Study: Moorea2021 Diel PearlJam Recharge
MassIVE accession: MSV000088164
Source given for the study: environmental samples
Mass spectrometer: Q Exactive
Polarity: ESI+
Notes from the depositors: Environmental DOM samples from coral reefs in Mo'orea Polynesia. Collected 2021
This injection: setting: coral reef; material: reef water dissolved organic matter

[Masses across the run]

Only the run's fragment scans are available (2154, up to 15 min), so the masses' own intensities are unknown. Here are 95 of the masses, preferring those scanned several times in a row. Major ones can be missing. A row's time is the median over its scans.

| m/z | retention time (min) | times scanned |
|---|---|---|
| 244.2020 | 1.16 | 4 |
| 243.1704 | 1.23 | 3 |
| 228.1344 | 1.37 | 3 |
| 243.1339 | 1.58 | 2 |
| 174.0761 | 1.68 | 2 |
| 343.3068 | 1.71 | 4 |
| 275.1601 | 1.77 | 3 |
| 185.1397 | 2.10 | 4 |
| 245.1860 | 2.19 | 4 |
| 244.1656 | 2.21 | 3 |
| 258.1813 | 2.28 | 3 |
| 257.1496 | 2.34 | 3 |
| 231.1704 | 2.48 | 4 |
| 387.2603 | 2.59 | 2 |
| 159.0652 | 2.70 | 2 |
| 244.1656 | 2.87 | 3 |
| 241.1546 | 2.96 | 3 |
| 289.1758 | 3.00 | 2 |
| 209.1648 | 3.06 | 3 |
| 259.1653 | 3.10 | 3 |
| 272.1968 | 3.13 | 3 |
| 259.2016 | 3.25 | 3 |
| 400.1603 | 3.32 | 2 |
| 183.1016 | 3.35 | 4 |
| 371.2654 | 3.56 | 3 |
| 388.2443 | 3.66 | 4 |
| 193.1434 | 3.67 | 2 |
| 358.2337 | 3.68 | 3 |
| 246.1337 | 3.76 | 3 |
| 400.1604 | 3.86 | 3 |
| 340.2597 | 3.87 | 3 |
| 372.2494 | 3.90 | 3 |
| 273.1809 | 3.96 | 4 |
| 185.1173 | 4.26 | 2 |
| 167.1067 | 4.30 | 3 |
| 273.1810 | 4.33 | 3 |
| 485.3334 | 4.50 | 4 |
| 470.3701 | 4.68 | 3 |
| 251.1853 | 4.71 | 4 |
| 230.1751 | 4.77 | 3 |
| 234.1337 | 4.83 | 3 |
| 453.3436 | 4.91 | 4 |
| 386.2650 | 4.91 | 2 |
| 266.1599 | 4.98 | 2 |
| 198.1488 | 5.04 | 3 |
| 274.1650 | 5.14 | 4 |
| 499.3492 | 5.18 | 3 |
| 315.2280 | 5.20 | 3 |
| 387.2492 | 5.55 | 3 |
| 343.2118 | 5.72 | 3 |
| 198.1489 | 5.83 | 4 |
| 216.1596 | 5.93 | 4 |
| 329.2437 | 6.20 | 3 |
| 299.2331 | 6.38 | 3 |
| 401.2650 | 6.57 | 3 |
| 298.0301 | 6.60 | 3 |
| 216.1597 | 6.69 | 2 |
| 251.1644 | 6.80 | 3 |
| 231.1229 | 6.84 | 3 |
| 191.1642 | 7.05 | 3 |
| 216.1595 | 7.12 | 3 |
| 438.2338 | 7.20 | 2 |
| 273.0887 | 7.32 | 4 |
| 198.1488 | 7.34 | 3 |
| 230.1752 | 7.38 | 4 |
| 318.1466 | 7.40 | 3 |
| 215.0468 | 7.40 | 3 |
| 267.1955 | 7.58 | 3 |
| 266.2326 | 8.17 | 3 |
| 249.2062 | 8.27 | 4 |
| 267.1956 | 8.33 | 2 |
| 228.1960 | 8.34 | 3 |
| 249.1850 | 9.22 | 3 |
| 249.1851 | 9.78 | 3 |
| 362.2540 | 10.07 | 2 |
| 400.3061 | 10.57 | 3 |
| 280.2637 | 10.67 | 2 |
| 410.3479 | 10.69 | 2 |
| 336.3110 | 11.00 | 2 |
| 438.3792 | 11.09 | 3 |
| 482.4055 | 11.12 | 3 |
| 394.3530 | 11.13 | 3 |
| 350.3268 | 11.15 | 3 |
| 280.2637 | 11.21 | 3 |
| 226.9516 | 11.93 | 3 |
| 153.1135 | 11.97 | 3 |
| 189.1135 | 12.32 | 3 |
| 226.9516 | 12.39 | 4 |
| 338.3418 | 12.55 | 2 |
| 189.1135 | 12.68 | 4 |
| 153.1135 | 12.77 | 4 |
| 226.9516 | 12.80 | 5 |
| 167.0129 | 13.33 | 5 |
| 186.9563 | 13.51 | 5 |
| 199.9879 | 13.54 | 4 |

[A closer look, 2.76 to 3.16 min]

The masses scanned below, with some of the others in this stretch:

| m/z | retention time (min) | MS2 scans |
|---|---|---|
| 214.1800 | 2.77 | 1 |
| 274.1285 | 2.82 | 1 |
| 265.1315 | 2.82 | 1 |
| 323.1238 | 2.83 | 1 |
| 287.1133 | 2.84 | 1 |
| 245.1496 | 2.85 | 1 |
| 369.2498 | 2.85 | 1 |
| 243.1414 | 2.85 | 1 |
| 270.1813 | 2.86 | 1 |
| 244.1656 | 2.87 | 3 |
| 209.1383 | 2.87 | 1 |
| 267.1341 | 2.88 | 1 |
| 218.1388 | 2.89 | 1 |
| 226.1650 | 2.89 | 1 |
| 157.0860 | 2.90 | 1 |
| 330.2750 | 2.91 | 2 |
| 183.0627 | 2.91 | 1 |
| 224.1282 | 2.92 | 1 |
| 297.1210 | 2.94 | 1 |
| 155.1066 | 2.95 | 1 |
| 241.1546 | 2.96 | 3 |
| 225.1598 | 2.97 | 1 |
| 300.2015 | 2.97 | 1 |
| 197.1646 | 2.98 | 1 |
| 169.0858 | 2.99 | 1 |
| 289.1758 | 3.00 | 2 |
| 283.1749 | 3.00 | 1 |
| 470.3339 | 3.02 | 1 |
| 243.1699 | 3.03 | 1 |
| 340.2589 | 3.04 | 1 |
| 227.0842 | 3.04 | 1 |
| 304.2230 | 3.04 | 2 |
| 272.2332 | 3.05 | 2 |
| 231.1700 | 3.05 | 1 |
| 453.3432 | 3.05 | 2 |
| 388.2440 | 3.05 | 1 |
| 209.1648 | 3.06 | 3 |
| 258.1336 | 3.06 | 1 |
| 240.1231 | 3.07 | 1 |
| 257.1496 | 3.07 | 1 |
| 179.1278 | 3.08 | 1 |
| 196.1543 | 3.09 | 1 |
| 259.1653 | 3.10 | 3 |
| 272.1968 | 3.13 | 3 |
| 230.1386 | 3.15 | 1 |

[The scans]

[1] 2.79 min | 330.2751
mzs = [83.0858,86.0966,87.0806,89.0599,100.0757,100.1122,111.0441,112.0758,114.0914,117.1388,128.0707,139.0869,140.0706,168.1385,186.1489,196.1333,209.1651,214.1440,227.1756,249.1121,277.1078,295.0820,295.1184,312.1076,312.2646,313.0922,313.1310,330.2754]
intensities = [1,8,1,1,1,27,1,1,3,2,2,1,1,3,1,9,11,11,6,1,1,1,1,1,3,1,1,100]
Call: Likely formula C17H35N3O3 ([M+H]+, ion C17H36N3O3+).
Peak assignments:
- 86.0966 = C5H12N+
- 87.0806 = C5H11O+
- 100.1122 = C6H14N+
- 111.0441 = C6H7O2+
- 114.0914 = C6H12NO+
- 117.1388 = C6H17N2+
- 128.0707 = C6H10NO2+
- 140.0706 = C7H10NO2+
- 168.1385 = C10H18NO+
- 186.1489 = C10H20NO2+
- 214.1440 = C11H20NO3+
- 227.1756 = C12H23N2O2+
- 312.2646 = C17H34N3O2+
- 330.2754 = precursor

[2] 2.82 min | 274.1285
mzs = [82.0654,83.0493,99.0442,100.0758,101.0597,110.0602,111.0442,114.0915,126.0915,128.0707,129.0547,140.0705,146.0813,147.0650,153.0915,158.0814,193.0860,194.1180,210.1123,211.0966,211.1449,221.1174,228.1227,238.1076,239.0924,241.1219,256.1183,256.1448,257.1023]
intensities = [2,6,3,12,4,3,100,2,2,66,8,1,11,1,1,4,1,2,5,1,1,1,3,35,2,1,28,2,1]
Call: Likely formula C12H19NO6 ([M+H]+, ion C12H20NO6+).
Peak assignments:
- 83.0493 = C5H7O+
- 100.0758 = C5H10NO+
- 111.0442 = C6H7O2+
- 128.0707 = C6H10NO2+
- 129.0547 = C6H9O3+
- 146.0813 = C6H12NO3+
- 210.1123 = C11H16NO3+
- 238.1076 = C12H16NO4+
- 256.1183 = C12H18NO5+

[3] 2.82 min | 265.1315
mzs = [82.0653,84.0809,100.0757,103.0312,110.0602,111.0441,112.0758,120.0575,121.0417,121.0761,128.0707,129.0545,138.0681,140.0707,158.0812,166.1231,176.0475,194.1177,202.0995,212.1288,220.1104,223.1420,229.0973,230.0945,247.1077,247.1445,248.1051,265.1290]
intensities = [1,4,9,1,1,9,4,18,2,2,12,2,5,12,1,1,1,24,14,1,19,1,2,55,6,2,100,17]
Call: Neutral losses: NH3 to 248.1051, H2O + NH3 to 230.0945, CH3NO to 220.1104. Ranked ion formulas (unconfirmed): C10H22N2O4P+ 0.74; C15H18N2NaO+ 0.15. Top candidate: [M+H]+ of C10H21N2O4P. Under C10H22N2O4P+: peaks explained: 248.1051 C10H19NO4P+, 230.0945 C10H17NO3P+, 220.1104 C9H19NO3P+, 100.0757 C5H10NO+.

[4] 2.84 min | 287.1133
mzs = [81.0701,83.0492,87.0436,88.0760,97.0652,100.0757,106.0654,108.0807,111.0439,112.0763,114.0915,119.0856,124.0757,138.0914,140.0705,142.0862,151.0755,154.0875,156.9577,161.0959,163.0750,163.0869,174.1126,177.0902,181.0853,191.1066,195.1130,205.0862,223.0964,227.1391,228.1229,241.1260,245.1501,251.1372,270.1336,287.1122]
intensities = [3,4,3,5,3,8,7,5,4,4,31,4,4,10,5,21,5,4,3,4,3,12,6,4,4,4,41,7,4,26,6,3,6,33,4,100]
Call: Neutral losses: HCl to 251.1372, CH2O2 + H2O to 223.0964. By mass alone: 151.0755 C9H11O2+, 142.0862 C7H12NO2+, 140.0705 C7H10NO2+, 138.0914 C8H12NO+, 124.0757 C7H10NO+, 119.0856 C9H11+, 114.0915 C6H12NO+, 112.0763 C6H10NO+, 111.0439 C6H7O2+, 108.0807 C7H10N+, 106.0654 C7H8N+, 100.0757 C5H10NO+, 97.0652 C6H9O+, 88.0760 C4H10NO+, 87.0436 C4H7O2+, 83.0492 C5H7O+, 81.0701 C6H9+.

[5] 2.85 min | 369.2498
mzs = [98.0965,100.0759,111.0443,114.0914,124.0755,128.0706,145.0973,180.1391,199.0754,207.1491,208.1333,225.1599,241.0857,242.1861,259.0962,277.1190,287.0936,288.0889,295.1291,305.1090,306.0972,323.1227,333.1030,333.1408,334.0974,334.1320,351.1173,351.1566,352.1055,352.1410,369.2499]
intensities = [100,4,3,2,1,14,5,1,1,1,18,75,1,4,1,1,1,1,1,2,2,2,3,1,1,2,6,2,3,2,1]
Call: Best ion formula, uncertain: C18H33N4O4+.
Peak assignments:
- 98.0965 = C6H12N+
- 128.0706 = C6H10NO2+
- 145.0973 = C6H13N2O2+
- 208.1333 = C12H18NO2+
- 225.1599 = C12H21N2O2+
- 369.2499 = precursor
Chance of each structure for C18H32N4O4 [M+H]+:
- NC(=O)CCCCC(=O)NC1(NC(=O)CCCCC(N)=O)CCCCC1 (in silico) 0.14
- not listed 0.86

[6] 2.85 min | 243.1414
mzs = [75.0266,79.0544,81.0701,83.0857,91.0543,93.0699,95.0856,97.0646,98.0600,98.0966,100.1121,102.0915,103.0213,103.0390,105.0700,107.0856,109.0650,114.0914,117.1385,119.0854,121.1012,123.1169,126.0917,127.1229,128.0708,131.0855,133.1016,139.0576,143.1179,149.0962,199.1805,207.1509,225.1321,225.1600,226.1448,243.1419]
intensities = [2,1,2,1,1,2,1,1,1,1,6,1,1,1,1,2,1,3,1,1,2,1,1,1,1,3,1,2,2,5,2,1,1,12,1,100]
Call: By mass alone: 143.1179 C7H15N2O+, 121.1012 C9H13+, 117.1385 C6H17N2+, 114.0914 C6H12NO+, 109.0650 C7H9O+, 107.0856 C8H11+, 102.0915 C5H12NO+, 97.0646 C6H9O+, 95.0856 C7H11+, 93.0699 C7H9+, 83.0857 C6H11+, 81.0701 C6H9+, 79.0544 C6H7+.

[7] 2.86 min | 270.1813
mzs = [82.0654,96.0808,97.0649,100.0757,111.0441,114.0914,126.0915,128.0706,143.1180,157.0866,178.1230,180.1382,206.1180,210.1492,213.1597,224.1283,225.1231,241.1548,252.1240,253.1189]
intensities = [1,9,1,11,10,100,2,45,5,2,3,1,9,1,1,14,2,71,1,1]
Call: The ion is C13H24N3O3+. Another ion of the same compound would help confirm this.
Peak assignments:
- 96.0808 = C6H10N+
- 100.0757 = C5H10NO+
- 111.0441 = C6H7O2+
- 114.0914 = C6H12NO+
- 128.0706 = C6H10NO2+
- 143.1180 = C7H15N2O+
- 206.1180 = C12H16NO2+
- 224.1283 = C12H18NO3+
- 241.1548 = C12H21N2O3+

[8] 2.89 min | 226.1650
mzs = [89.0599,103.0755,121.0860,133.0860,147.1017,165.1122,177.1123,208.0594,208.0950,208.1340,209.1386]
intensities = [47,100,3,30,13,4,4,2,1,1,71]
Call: Likely COCCOCCOCCOCCO (C9H20O5, [M+NH4]+). Class: Organooxygen compounds.
Peak assignments:
- 89.0599 = C4H9O2+
- 103.0755 = C5H11O2+ from *CCOCCOC
- 133.0860 = C6H13O3+
- 147.1017 = C7H15O3+ from *CCOCCOCCOC
- 165.1122 = C7H17O4+
- 177.1123 = C8H17O4+
- 209.1386 = C9H21O5+
Chance of each structure for C9H20O5 [M+NH4]+:
- COCCOCCOCCOCCO 0.81
- not listed 0.19

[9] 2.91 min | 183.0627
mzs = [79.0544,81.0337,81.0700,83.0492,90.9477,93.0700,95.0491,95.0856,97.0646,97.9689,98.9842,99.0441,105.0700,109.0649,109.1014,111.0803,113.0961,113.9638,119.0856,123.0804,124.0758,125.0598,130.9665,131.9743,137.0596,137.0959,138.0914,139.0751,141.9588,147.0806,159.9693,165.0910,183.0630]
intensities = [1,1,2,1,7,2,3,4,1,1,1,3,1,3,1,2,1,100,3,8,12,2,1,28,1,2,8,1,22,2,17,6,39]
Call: Likely formula C7H12O4 ([M+Na]+, ion C7H12NaO4+). Some main peaks are unassigned, so the spectrum may be mixed.

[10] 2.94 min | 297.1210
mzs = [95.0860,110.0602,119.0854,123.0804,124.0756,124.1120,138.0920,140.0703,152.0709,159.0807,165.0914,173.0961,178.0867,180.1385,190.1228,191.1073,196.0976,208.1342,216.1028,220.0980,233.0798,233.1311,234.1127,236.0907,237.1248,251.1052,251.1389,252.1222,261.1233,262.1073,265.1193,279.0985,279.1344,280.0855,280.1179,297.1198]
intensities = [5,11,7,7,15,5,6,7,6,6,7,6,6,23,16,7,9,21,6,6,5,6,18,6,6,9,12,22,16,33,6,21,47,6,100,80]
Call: The ion is C15H18N2NaO3+. Another ion of the same compound would help confirm this.
Peak assignments:
- 95.0860 = C7H11+
- 110.0602 = C6H8NO+
- 119.0854 = C9H11+
- 123.0804 = C8H11O+
- 124.0756 = C7H10NO+
- 124.1120 = C8H14N+
- 138.0920 = C8H12NO+
- 140.0703 = C7H10NO2+
- 152.0709 = C8H10NO2+
- 159.0807 = C11H11O+
- 165.0914 = C10H13O2+
- 173.0961 = C12H13O+
- 178.0867 = C10H12NO2+
- 190.1228 = C12H16NO+
- 191.1073 = C12H15O2+
- 196.0976 = C10H14NO3+
- 216.1028 = C13H14NO2+
- 220.0980 = C12H14NO3+
- 234.1127 = C13H16NO3+
- 261.1233 = C14H17N2O3+
- 280.1179 = C15H17N2NaO2+•
- 297.1198 = precursor

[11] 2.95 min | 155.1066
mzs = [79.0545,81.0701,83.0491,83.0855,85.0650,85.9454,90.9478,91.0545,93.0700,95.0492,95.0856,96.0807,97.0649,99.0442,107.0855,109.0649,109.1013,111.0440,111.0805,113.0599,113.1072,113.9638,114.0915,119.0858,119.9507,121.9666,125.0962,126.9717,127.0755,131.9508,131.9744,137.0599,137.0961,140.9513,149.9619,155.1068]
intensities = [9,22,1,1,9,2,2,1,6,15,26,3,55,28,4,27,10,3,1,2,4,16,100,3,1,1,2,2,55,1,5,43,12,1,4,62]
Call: Likely formula C9H14O2 ([M+H]+, ion C9H15O2+).
Peak assignments:
- 79.0545 = C6H7+
- 81.0701 = C6H9+
- 85.0650 = C5H9O+
- 93.0700 = C7H9+
- 95.0492 = C6H7O+
- 95.0856 = C7H11+
- 97.0649 = C6H9O+
- 99.0442 = C5H7O2+
- 109.0649 = C7H9O+
- 109.1013 = C8H13+
- 127.0755 = C7H11O2+
- 137.0961 = C9H13O+
- 155.1068 = precursor

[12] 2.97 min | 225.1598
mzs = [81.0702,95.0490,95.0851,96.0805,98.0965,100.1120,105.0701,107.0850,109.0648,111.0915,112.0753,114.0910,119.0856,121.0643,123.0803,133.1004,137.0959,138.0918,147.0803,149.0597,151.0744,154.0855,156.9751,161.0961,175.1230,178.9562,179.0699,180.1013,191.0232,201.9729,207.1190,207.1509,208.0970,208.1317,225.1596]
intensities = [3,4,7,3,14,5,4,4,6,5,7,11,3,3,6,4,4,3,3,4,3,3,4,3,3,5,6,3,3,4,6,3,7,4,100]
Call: Likely formula C12H20N2O2 ([M+H]+, ion C12H21N2O2+).
Peak assignments:
- 81.0702 = C6H9+
- 95.0490 = C6H7O+
- 95.0851 = C7H11+
- 96.0805 = C6H10N+
- 98.0965 = C6H12N+
- 100.1120 = C6H14N+
- 105.0701 = C8H9+
- 107.0850 = C8H11+
- 109.0648 = C7H9O+
- 111.0915 = C6H11N2+
- 112.0753 = C6H10NO+
- 114.0910 = C6H12NO+
- 119.0856 = C9H11+
- 121.0643 = C8H9O+
- 123.0803 = C8H11O+
- 133.1004 = C10H13+
- 137.0959 = C9H13O+
- 138.0918 = C8H12NO+
- 147.0803 = C10H11O+
- 154.0855 = C8H12NO2+
- 161.0961 = C11H13O+
- 175.1230 = C11H15N2+
- 180.1013 = C10H14NO2+
- 225.1596 = precursor

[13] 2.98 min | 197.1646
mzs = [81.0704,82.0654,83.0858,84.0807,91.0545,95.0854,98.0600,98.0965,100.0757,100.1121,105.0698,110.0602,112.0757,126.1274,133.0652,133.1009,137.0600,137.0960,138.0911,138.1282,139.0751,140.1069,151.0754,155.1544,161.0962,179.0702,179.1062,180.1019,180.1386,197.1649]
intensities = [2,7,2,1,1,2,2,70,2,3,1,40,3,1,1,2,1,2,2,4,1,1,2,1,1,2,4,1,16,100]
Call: The ion is C11H21N2O+.
Peak assignments:
- 82.0654 = C5H8N+
- 98.0965 = C6H12N+
- 110.0602 = C6H8NO+
- 112.0757 = C6H10NO+
- 138.1282 = C9H16N+
- 180.1386 = C11H18NO+
- 197.1649 = precursor

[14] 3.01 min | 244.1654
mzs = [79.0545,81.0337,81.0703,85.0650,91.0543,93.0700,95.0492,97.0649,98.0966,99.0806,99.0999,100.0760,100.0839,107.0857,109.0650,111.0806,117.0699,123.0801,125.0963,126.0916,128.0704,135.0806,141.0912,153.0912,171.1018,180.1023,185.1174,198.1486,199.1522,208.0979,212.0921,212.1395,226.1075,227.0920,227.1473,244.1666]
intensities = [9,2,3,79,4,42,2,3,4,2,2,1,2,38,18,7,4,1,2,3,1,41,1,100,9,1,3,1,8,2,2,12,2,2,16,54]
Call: Neutral losses: CH4O to 212.1395. By mass alone: 171.1018 C9H15O3+, 153.0912 C9H13O2+, 135.0806 C9H11O+, 111.0806 C7H11O+, 109.0650 C7H9O+, 107.0857 C8H11+, 93.0700 C7H9+, 85.0650 C5H9O+, 79.0545 C6H7+. Ranked ion formulas (unconfirmed): C11H22N3O3+ 0.35.

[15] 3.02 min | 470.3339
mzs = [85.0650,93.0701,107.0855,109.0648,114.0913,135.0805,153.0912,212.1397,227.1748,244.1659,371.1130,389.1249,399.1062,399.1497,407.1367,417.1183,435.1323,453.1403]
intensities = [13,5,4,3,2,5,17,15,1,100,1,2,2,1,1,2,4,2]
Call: By mass alone: 153.0912 C9H13O2+, 135.0805 C9H11O+, 85.0650 C5H9O+.

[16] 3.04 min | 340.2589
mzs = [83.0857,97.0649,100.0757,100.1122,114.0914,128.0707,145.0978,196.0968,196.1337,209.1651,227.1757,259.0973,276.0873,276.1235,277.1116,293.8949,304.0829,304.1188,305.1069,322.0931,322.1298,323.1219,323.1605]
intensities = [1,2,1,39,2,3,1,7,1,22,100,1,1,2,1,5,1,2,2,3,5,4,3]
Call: Best ion formula, uncertain: C18H34N3O3+.
Peak assignments:
- 100.1122 = C6H14N+
- 196.0968 = C10H14NO3+
- 209.1651 = C12H21N2O+
- 227.1757 = C12H23N2O2+
Chance of each structure for C18H33N3O3 [M+H]+:
- O=C1CCCCCNC(=O)CCCCC(=O)NCCCCCCN1 (in silico) 0.11
- O=C1CCCCCNC(=O)CCCCCNC(=O)CCCCCN1 0.09
- not listed 0.80

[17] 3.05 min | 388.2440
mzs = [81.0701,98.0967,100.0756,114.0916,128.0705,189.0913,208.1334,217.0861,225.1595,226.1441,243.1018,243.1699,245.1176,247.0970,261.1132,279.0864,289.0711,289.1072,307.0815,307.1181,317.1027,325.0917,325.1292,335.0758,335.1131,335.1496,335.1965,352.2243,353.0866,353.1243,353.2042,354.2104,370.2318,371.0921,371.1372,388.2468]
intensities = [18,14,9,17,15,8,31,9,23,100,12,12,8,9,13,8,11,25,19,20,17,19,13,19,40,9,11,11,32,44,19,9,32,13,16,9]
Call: By mass alone: 128.0705 C6H10NO2+, 114.0916 C6H12NO+, 100.0756 C5H10NO+, 98.0967 C6H12N+, 81.0701 C6H9+.

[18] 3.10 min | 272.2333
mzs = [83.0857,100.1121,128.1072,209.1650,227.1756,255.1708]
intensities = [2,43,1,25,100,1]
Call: Best ion formula, uncertain: C14H30N3O2+. This scan alone may not settle the call.
Peak assignments:
- 100.1121 = C6H14N+
- 209.1650 = C12H21N2O+
- 227.1756 = C12H23N2O2+

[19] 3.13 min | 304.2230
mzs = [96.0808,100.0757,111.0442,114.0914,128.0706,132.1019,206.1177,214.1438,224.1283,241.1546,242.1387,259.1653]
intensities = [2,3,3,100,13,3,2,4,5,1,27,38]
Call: Best ion formula, uncertain: C14H30N3O4+.
Peak assignments:
- 114.0914 = C6H12NO+
- 128.0706 = C6H10NO2+
- 214.1438 = C11H20NO3+
- 259.1653 = C12H23N2O4+

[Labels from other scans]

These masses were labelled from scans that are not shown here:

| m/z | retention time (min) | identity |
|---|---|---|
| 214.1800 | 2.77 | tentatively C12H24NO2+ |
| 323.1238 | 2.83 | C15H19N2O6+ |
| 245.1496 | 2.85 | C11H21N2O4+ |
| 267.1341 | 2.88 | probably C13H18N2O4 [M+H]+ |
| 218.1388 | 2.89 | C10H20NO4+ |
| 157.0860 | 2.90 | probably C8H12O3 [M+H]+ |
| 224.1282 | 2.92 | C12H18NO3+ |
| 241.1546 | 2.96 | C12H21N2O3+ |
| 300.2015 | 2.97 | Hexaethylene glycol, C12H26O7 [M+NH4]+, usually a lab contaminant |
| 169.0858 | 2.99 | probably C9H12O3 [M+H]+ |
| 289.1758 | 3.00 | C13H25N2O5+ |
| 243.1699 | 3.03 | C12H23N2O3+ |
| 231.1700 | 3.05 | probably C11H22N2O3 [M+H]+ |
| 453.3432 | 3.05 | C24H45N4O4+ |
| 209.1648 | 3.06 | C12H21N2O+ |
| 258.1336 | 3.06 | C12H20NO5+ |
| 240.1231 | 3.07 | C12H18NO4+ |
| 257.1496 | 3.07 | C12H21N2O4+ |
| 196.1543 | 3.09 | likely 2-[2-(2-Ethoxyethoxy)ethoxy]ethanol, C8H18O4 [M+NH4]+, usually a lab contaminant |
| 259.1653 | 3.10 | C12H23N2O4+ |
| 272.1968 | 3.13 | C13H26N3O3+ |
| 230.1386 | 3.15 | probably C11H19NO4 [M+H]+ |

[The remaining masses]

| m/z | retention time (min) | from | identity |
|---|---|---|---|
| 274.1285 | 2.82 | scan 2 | probably C12H19NO6 [M+H]+ |
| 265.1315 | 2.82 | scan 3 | unknown |
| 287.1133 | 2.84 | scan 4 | unknown |
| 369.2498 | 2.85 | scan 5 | tentatively C18H33N4O4+ |
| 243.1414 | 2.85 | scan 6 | unknown |
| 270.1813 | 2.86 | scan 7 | probably C13H24N3O3+ |
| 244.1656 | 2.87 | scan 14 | unknown |
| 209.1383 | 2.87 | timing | probably [M+H]+ of the molecule that gives 226.1650 (likely COCCOCCOCCOCCO), usually a lab contaminant |
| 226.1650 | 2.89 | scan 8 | likely COCCOCCOCCOCCO, C9H20O5 [M+NH4]+, usually a lab contaminant |
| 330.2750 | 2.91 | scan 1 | probably C17H35N3O3 [M+H]+ |
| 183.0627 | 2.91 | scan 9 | probably C7H12O4 [M+Na]+ (the spectrum may be mixed) |
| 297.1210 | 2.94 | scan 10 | probably C15H18N2NaO3+ |
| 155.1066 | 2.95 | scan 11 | probably C9H14O2 [M+H]+ |
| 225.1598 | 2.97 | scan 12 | probably C12H20N2O2 [M+H]+ |
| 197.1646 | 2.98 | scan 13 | C11H21N2O+ |
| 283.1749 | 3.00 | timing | probably [M+H]+ of the molecule that gives 300.2015 (Hexaethylene glycol), usually a lab contaminant |
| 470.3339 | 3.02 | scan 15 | unknown |
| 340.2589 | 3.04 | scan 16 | tentatively C18H34N3O3+ |
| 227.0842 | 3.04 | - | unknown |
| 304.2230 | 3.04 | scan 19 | tentatively C14H30N3O4+ |
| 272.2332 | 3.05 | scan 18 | tentatively C14H30N3O2+ |
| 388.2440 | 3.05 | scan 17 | unknown |
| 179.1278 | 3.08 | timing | probably [M+H]+ of the molecule that gives 196.1543 (likely 2-[2-(2-Ethoxyethoxy)ethoxy]ethanol), usually a lab contaminant |

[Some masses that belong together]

- At 2.89 min, 2 masses probably come from one molecule, likely COCCOCCOCCOCCO (C9H20O5), usually a lab contaminant: 226.1650 [M+NH4]+ and 209.1383 [M+H]+.
- At 2.97 min, 2 masses probably come from one molecule, Hexaethylene glycol (C12H26O7), usually a lab contaminant: 300.2015 [M+NH4]+ and 283.1749 [M+H]+.
- At 3.09 min, 2 masses probably come from one molecule, likely 2-[2-(2-Ethoxyethoxy)ethoxy]ethanol (C8H18O4), usually a lab contaminant: 196.1543 [M+NH4]+ and 179.1278 [M+H]+.